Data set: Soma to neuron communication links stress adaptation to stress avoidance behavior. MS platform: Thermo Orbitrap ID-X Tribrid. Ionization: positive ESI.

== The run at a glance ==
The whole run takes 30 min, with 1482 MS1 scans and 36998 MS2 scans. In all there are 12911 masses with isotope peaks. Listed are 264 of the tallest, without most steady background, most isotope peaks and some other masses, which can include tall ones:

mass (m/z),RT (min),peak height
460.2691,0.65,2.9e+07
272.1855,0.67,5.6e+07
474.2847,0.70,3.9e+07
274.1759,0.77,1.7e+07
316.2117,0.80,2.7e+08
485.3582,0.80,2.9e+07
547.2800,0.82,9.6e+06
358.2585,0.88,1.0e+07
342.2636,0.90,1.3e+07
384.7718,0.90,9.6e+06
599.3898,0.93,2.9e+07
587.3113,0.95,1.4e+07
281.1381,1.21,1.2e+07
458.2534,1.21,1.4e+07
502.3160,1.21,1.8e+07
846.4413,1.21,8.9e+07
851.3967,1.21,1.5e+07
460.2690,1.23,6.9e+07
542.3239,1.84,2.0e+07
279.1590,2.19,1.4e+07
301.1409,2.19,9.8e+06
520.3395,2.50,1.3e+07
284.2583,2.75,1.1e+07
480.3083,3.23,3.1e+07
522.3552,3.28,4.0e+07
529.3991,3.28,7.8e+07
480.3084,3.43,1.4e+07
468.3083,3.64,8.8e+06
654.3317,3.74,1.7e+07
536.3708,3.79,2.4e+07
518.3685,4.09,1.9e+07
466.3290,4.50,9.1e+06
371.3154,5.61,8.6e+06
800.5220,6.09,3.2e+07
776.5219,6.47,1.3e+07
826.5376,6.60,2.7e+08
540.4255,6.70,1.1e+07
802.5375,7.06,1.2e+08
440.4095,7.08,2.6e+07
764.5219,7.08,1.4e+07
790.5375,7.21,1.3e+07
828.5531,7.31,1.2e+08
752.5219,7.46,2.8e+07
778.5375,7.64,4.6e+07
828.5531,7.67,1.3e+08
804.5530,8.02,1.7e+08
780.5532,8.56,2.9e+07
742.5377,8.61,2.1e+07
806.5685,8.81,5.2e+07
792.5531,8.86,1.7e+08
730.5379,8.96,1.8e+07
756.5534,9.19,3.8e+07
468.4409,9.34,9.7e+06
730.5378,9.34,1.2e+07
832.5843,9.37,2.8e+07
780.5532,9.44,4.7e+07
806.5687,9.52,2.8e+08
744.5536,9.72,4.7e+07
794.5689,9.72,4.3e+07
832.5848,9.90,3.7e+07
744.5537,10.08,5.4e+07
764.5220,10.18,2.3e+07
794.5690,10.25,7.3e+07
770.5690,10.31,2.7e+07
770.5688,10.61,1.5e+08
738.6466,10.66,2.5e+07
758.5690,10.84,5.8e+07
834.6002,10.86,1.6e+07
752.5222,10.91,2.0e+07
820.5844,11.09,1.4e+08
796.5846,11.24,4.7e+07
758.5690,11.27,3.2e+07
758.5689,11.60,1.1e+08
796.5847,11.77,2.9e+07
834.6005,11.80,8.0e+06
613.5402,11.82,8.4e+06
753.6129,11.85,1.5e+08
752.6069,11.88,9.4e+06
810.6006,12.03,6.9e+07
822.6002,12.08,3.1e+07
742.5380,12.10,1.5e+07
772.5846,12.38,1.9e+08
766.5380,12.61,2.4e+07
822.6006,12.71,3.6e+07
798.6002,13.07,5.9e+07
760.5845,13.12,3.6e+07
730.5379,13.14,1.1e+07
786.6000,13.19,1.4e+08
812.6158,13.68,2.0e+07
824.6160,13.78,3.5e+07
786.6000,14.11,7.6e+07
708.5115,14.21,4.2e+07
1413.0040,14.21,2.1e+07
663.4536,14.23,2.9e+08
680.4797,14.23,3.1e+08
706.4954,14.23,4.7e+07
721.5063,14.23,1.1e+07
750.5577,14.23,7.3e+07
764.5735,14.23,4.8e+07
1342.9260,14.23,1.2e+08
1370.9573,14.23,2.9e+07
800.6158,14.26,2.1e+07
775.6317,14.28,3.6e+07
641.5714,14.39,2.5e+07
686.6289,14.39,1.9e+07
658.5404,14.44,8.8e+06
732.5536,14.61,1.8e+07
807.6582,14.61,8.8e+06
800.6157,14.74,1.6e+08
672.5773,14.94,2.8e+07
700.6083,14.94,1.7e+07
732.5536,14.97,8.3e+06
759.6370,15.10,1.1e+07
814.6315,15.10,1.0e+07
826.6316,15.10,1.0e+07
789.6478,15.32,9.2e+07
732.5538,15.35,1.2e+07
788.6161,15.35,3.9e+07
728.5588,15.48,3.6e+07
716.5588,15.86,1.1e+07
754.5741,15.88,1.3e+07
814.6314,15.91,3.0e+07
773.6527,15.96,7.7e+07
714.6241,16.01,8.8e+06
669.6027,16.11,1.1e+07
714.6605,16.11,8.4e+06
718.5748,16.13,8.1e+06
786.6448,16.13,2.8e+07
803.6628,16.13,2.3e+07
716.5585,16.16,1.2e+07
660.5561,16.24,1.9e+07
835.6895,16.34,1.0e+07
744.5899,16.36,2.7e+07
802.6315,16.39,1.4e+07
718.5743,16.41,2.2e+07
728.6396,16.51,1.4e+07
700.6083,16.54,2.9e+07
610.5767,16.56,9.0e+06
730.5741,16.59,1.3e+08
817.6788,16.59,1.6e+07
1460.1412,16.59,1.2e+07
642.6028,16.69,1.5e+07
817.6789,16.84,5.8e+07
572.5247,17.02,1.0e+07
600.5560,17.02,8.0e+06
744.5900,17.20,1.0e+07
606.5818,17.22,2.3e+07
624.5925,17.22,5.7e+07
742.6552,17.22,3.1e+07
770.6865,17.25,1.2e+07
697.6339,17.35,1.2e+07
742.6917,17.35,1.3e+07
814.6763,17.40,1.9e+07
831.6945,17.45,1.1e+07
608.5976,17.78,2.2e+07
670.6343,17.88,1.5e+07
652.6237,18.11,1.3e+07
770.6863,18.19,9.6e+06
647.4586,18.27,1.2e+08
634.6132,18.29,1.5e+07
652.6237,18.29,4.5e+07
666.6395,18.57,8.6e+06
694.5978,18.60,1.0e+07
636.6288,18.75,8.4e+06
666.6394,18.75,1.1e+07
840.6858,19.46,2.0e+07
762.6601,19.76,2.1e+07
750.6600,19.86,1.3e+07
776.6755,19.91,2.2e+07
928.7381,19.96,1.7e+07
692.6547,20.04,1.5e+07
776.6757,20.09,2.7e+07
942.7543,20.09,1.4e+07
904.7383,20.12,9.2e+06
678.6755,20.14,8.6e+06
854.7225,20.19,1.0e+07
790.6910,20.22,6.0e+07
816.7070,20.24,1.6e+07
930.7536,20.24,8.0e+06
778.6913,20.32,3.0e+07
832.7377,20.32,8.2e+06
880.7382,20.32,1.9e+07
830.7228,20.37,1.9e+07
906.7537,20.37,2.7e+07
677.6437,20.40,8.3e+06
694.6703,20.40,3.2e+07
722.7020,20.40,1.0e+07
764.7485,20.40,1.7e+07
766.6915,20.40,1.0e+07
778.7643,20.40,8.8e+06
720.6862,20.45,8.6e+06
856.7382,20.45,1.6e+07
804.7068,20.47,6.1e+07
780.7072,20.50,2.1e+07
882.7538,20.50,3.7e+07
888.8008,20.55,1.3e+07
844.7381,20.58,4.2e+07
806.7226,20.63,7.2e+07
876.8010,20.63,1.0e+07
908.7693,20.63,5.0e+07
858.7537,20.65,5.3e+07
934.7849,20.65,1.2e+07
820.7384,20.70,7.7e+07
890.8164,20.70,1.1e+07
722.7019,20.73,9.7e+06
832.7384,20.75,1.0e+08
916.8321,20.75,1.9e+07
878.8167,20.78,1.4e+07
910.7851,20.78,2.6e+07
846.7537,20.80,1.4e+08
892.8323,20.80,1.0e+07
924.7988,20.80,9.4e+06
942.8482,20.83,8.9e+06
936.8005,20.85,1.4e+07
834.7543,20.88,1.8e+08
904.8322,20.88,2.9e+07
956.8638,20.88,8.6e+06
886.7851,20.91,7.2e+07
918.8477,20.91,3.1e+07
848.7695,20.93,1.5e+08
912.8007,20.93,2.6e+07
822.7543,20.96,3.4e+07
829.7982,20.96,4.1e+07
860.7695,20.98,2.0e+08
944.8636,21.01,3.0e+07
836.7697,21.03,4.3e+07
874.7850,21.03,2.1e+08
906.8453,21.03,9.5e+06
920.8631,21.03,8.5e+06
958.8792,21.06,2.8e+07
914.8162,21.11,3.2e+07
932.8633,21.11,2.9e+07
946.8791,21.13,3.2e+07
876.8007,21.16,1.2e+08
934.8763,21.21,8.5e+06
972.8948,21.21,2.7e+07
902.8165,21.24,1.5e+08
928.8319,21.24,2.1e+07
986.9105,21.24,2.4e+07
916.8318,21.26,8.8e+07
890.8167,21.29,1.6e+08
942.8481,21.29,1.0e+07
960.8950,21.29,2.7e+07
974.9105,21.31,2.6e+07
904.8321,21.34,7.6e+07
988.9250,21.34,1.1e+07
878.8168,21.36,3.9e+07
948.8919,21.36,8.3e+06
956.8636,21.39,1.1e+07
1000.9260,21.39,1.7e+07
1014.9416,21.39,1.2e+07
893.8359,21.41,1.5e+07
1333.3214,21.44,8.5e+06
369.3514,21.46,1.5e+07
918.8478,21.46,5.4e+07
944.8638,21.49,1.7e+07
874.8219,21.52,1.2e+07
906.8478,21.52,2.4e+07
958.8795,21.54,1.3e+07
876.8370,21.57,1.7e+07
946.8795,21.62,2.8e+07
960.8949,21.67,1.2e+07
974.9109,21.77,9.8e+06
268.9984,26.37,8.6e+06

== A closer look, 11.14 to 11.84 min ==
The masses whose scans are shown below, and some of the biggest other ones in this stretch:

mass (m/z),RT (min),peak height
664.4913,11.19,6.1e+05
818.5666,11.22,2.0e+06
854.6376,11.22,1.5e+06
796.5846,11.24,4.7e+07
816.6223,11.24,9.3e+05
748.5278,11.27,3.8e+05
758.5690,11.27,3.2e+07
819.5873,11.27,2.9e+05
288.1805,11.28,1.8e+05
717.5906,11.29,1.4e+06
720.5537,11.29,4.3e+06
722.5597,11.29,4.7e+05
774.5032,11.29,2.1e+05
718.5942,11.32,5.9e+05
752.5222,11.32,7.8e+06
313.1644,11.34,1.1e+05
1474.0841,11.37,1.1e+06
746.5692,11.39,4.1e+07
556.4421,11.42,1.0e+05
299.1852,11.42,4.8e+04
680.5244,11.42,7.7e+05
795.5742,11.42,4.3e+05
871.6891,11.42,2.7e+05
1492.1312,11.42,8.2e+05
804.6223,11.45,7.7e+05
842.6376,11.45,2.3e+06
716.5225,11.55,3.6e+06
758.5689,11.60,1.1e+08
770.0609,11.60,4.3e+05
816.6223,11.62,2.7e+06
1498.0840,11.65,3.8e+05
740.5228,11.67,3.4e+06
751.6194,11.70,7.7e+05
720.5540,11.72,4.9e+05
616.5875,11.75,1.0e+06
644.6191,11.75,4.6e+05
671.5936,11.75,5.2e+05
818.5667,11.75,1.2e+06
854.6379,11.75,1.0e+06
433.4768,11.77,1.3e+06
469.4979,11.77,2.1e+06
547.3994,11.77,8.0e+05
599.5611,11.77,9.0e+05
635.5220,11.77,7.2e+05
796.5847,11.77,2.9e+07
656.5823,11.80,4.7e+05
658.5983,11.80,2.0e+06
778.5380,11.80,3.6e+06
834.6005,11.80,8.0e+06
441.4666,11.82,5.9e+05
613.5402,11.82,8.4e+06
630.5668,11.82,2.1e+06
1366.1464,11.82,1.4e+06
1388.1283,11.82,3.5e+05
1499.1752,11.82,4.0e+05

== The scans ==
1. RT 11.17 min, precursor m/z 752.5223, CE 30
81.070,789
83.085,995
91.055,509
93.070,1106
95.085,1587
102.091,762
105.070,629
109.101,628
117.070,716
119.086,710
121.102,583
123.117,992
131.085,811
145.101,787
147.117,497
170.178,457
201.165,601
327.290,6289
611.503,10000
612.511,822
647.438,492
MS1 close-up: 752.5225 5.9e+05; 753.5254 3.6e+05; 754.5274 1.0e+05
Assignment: PE 37:5, C42H74NO8P, [M+H]+; phosphatidylethanolamine by its class-specific fragments.
Peak formulas, by exact mass: m/z 81.070 C6H9+; m/z 83.085 C6H11+; m/z 91.055 C7H7+; m/z 93.070 C7H9+; m/z 95.085 C7H11+; m/z 102.091 C5H12NO+; m/z 105.070 C8H9+; m/z 109.101 C8H13+; m/z 117.070 C9H9+; m/z 119.086 C9H11+; m/z 121.102 C9H13+; m/z 123.117 C9H15+; m/z 131.085 C10H11+; m/z 145.101 C11H13+; m/z 147.117 C11H15+; m/z 327.290 C20H39O3+; m/z 611.503 C40H67O4+ (loss of C2H8NO4P); m/z 612.511 C36H71NO4P+ (loss of C6H4O4)

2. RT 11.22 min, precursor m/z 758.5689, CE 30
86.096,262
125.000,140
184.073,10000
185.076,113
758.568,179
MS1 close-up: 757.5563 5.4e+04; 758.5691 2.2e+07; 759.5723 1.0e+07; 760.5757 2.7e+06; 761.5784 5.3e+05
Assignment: [M+H]+ of PC 34:2, C42H80NO8P.
Peak formulas, by exact mass: m/z 184.073 C5H15NO4P+; m/z 758.568 C42H81NO8P+ precursor

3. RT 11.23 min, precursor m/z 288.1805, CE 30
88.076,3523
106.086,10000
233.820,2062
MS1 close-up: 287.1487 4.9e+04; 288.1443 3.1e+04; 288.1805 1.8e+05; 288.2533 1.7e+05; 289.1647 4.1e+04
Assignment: Composition C14H26NO5+; not identified further.
Peak formulas, by exact mass: m/z 88.076 C4H10NO+; m/z 106.086 C4H12NO2+ (loss of C10H14O3)

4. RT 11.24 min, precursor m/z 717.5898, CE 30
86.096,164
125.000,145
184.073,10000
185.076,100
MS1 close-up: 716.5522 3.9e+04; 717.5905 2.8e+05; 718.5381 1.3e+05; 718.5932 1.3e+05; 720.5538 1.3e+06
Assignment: [M+H]+ of SM 35:1;O2, C40H81N2O6P.
Peak formulas, by exact mass: m/z 184.073 C5H15NO4P+

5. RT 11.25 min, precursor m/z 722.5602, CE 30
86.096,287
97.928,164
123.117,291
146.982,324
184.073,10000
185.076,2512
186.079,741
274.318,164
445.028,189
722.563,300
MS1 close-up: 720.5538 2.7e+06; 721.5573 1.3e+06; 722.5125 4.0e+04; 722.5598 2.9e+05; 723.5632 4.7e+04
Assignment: [M+H]+ of PC 31:0, C39H78NO8P. What was isolated is the M+2 isotope of that ion.

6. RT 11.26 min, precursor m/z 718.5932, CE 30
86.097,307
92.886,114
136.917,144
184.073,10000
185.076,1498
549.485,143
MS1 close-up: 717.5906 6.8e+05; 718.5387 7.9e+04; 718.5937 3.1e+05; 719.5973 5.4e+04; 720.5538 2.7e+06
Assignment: A weak lead: SM 35:1;O2, C40H81N2O6P, [M+H]+. What was isolated is the M+1 isotope of that ion.

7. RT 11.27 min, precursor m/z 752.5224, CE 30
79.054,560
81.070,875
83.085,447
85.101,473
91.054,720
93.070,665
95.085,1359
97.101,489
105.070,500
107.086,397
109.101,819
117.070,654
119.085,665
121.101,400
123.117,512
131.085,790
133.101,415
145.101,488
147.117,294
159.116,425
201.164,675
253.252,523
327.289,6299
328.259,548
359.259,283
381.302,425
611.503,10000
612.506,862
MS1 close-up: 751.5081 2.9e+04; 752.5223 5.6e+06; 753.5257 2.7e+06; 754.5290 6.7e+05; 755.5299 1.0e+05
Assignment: phosphatidylethanolamine; PE 37:5; C42H74NO8P; [M+H]+.
Peak formulas, by exact mass: m/z 79.054 C6H7+; m/z 81.070 C6H9+; m/z 83.085 C6H11+; m/z 85.101 C6H13+; m/z 91.054 C7H7+; m/z 93.070 C7H9+; m/z 95.085 C7H11+; m/z 97.101 C7H13+; m/z 105.070 C8H9+; m/z 109.101 C8H13+; m/z 117.070 C9H9+; m/z 119.085 C9H11+; m/z 121.101 C9H13+; m/z 123.117 C9H15+; m/z 131.085 C10H11+; m/z 133.101 C10H13+; m/z 145.101 C11H13+; m/z 159.116 C12H15+; m/z 201.164 C15H21+; m/z 253.252 C17H33O+; m/z 327.289 C20H39O3+; m/z 611.503 C40H67O4+ (loss of C2H8NO4P)

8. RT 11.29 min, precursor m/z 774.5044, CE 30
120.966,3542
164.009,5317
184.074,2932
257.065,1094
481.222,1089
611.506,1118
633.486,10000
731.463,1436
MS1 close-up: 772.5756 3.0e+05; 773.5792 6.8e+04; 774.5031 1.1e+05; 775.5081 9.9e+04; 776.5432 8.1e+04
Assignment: Elutes with scan 1, and together they fit one molecule, C42H74NO8P, as [M+H]+ there and [M+Na]+ here. So this ion is probably C42H74NNaO8P+.
Peak formulas, by exact mass: m/z 164.009 C2H8NNaO4P+; m/z 481.222 C24H36NO7P+•; m/z 731.463 C40H69NaO8P+ (loss of C2H5N)

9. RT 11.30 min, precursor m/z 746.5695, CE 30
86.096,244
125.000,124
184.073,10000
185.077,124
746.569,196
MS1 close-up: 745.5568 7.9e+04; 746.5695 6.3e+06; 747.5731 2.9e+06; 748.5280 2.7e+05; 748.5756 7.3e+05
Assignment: Likely formula C41H80NO8P ([M+H]+, ion C41H81NO8P+). Class: Glycerophospholipids.
Peak formulas, by exact mass: m/z 184.073 C5H15NO4P+; m/z 746.569 C41H81NO8P+ precursor

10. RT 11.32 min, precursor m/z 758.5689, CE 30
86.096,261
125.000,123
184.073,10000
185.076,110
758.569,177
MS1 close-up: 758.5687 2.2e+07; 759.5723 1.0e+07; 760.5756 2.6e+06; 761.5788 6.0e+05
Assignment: [M+H]+ of PC 34:2, C42H80NO8P.
Peak formulas, by exact mass: m/z 184.073 C5H15NO4P+; m/z 758.569 C42H81NO8P+ precursor

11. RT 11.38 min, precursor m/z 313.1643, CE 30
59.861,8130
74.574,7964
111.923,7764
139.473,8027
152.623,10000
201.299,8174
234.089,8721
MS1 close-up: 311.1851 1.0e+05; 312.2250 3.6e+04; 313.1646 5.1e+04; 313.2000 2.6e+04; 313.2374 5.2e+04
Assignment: Best ion formula, uncertain: C16H25O6+. This ion alone may not settle the call. Much of the strong signal is not assigned to this ion. The spectrum may be mixed.

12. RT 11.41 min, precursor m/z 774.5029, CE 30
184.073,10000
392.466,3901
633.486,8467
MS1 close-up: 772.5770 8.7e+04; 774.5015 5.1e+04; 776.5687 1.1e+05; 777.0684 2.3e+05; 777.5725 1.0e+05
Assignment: This mass peaks at the same time as that of scan 1, and together they fit one molecule, C42H74NO8P, as [M+H]+ there and [M+Na]+ here. That would make the ion C42H74NNaO8P+.

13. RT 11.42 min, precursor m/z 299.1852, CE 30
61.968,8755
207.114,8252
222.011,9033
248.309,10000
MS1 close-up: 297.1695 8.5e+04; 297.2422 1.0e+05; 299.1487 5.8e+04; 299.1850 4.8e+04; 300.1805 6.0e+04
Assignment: Best ion formula, uncertain: C16H27O5+. This ion alone may not settle the call. Much of the strong signal is not assigned to this ion. The spectrum may be mixed.

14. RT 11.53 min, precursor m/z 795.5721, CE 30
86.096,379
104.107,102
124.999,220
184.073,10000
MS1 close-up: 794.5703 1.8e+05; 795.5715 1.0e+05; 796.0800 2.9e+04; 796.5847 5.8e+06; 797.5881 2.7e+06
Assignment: [M+H]+ of C45H80NO8P; a weak lead is PE-NMe2(18:3(6Z,9Z,12Z)/20:2(11Z,14Z)), CCCCCC=CCC=CCC=CCCCCC(=O)OCC(COP(=O)(O)OCCN(C)C)OC(=O)CCCCCCCCCC=CCC=CCCCCC or something close to it. Class: Glycerophospholipids. What was isolated is the M+1 isotope of that ion.

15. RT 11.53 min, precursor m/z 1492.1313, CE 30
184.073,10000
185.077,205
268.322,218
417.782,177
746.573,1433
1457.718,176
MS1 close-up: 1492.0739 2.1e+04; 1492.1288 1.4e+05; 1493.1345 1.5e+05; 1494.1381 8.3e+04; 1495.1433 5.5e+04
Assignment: Likely the lipid PC 33:1 (C41H80NO8P, [2M+H]+). This ion alone may not settle the call.
Peak formulas, by exact mass: m/z 184.073 C5H15NO4P+

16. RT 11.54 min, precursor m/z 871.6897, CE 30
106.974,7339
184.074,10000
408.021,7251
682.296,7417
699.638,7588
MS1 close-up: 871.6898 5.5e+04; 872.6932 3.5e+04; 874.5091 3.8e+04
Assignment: Best ion formula, uncertain: C49H96N2O8P+.

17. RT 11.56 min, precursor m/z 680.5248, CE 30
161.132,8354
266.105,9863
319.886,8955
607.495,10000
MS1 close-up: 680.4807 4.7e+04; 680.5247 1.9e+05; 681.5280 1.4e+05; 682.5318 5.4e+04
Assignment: Best ion formula, uncertain: C43H70NO5+. This scan alone may not settle the call. Much of the strong signal is not assigned to this ion.

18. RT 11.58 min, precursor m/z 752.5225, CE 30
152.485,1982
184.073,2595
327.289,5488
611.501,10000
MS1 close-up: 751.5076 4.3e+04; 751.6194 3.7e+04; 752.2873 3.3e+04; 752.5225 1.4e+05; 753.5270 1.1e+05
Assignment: Composition C42H75NO8P+; not identified further. Class: Glycerophospholipids.
Peak formulas, by exact mass: m/z 184.073 C5H15NO4P+; m/z 327.289 C20H39O3+; m/z 611.501 C40H67O4+ (loss of C2H8NO4P)

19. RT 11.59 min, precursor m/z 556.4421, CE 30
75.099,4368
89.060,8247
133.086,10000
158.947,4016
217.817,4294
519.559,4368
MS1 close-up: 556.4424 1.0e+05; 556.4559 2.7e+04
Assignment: Likely formula C28H58O9 ([M+NH4]+, ion C28H62NO9+).
Peak formulas, by exact mass: m/z 89.060 C4H9O2+; m/z 133.086 C6H13O3+
Ranked candidates for C28H58O9 [M+NH4]+: Octaethylene glycol monododecyl ether, CCCCCCCCCCCCOCCOCCOCCOCCOCCOCCOCCOCCO (46%); CCCCCCOCCOCCOCCOCCOCCOCCOCCOCCOCCCCCC (8%); CCCCCCCOCCOCCOCCOCCOCCOCCOCCOCCOCCCCC (6%); none of these (40%)

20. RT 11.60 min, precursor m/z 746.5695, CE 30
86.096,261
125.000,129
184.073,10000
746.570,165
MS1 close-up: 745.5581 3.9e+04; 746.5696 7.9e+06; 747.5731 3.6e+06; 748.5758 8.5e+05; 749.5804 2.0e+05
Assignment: Likely formula C41H80NO8P ([M+H]+, ion C41H81NO8P+). Class: Glycerophospholipids.
Peak formulas, by exact mass: m/z 184.073 C5H15NO4P+; m/z 746.570 C41H81NO8P+ precursor

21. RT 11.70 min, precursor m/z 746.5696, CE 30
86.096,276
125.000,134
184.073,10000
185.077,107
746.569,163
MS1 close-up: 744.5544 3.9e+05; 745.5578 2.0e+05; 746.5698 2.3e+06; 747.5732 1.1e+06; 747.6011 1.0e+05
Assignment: Likely formula C41H80NO8P ([M+H]+, ion C41H81NO8P+).
Peak formulas, by exact mass: m/z 184.073 C5H15NO4P+; m/z 746.569 C41H81NO8P+ precursor

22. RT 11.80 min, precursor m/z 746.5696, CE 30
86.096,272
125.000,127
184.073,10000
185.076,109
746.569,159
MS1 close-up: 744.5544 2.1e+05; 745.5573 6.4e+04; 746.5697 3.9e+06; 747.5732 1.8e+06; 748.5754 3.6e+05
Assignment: [M+H]+ of PC 33:1, C41H80NO8P.
Peak formulas, by exact mass: m/z 184.073 C5H15NO4P+; m/z 746.569 C41H81NO8P+ precursor

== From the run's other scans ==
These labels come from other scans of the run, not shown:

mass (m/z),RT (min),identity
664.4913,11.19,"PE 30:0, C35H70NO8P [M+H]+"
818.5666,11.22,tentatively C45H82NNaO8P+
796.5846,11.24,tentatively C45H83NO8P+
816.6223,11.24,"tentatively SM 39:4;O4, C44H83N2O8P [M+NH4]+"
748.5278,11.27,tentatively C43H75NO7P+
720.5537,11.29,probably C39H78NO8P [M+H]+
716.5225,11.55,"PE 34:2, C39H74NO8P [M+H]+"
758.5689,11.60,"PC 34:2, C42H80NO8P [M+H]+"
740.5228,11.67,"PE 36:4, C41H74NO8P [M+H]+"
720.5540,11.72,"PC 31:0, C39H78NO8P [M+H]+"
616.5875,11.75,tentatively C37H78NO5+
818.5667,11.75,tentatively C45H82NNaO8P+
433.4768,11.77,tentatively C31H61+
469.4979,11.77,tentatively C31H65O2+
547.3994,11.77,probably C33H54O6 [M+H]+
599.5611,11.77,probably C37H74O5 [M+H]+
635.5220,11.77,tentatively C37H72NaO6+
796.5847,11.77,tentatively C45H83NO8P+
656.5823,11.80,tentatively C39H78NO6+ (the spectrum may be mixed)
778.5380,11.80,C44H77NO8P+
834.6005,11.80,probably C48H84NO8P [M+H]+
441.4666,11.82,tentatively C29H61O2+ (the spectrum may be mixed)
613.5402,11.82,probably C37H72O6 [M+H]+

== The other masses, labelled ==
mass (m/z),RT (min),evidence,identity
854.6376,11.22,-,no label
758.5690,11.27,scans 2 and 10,"PC 34:2, C42H80NO8P [M+H]+"
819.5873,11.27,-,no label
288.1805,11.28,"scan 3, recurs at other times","C14H26NO5+ (perhaps background, or a peak's tail)"
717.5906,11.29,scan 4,"SM 35:1;O2, C40H81N2O6P [M+H]+"
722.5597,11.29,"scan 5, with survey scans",probably an isotope peak of 720.5537
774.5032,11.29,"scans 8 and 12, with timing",probably [M+Na]+ of the molecule that gives 752.5222 (PE 37:5)
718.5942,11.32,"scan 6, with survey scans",probably an isotope peak of 717.5906
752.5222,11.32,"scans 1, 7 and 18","PE 37:5, C42H74NO8P [M+H]+"
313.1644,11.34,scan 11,tentatively C16H25O6+ (the spectrum may be mixed)
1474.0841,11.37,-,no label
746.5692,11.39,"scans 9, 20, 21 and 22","PC 33:1, C41H80NO8P [M+H]+"
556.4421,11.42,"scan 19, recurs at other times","probably C28H58O9 [M+NH4]+ (perhaps background, or a peak's tail)"
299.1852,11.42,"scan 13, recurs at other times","tentatively C16H27O5+ (the spectrum may be mixed) (perhaps background, or a peak's tail)"
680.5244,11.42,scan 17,tentatively C43H70NO5+ (the spectrum may be mixed)
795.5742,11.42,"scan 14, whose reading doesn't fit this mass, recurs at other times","no label (perhaps background, or a peak's tail)"
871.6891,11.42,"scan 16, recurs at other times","tentatively C49H96N2O8P+ (perhaps background, or a peak's tail)"
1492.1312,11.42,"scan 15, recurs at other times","likely PC 33:1, C41H80NO8P [2M+H]+ (perhaps background, or a peak's tail)"
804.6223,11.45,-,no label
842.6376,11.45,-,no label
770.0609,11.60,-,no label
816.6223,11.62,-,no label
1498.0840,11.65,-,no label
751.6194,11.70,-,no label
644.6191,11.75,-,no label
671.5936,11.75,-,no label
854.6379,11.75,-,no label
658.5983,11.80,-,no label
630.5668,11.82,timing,probably [M+NH4]+ of the molecule that gives 613.5402 (C37H72O6)
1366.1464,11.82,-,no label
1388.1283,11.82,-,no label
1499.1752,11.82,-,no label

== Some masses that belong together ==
- At 11.32 min, 2 masses probably come from one molecule, PE 37:5 (C42H74NO8P): 752.5222 [M+H]+ and 774.5032 [M+Na]+.
- At 11.82 min, 2 masses probably come from one molecule, C37H72O6: 613.5402 [M+H]+ and 630.5668 [M+NH4]+.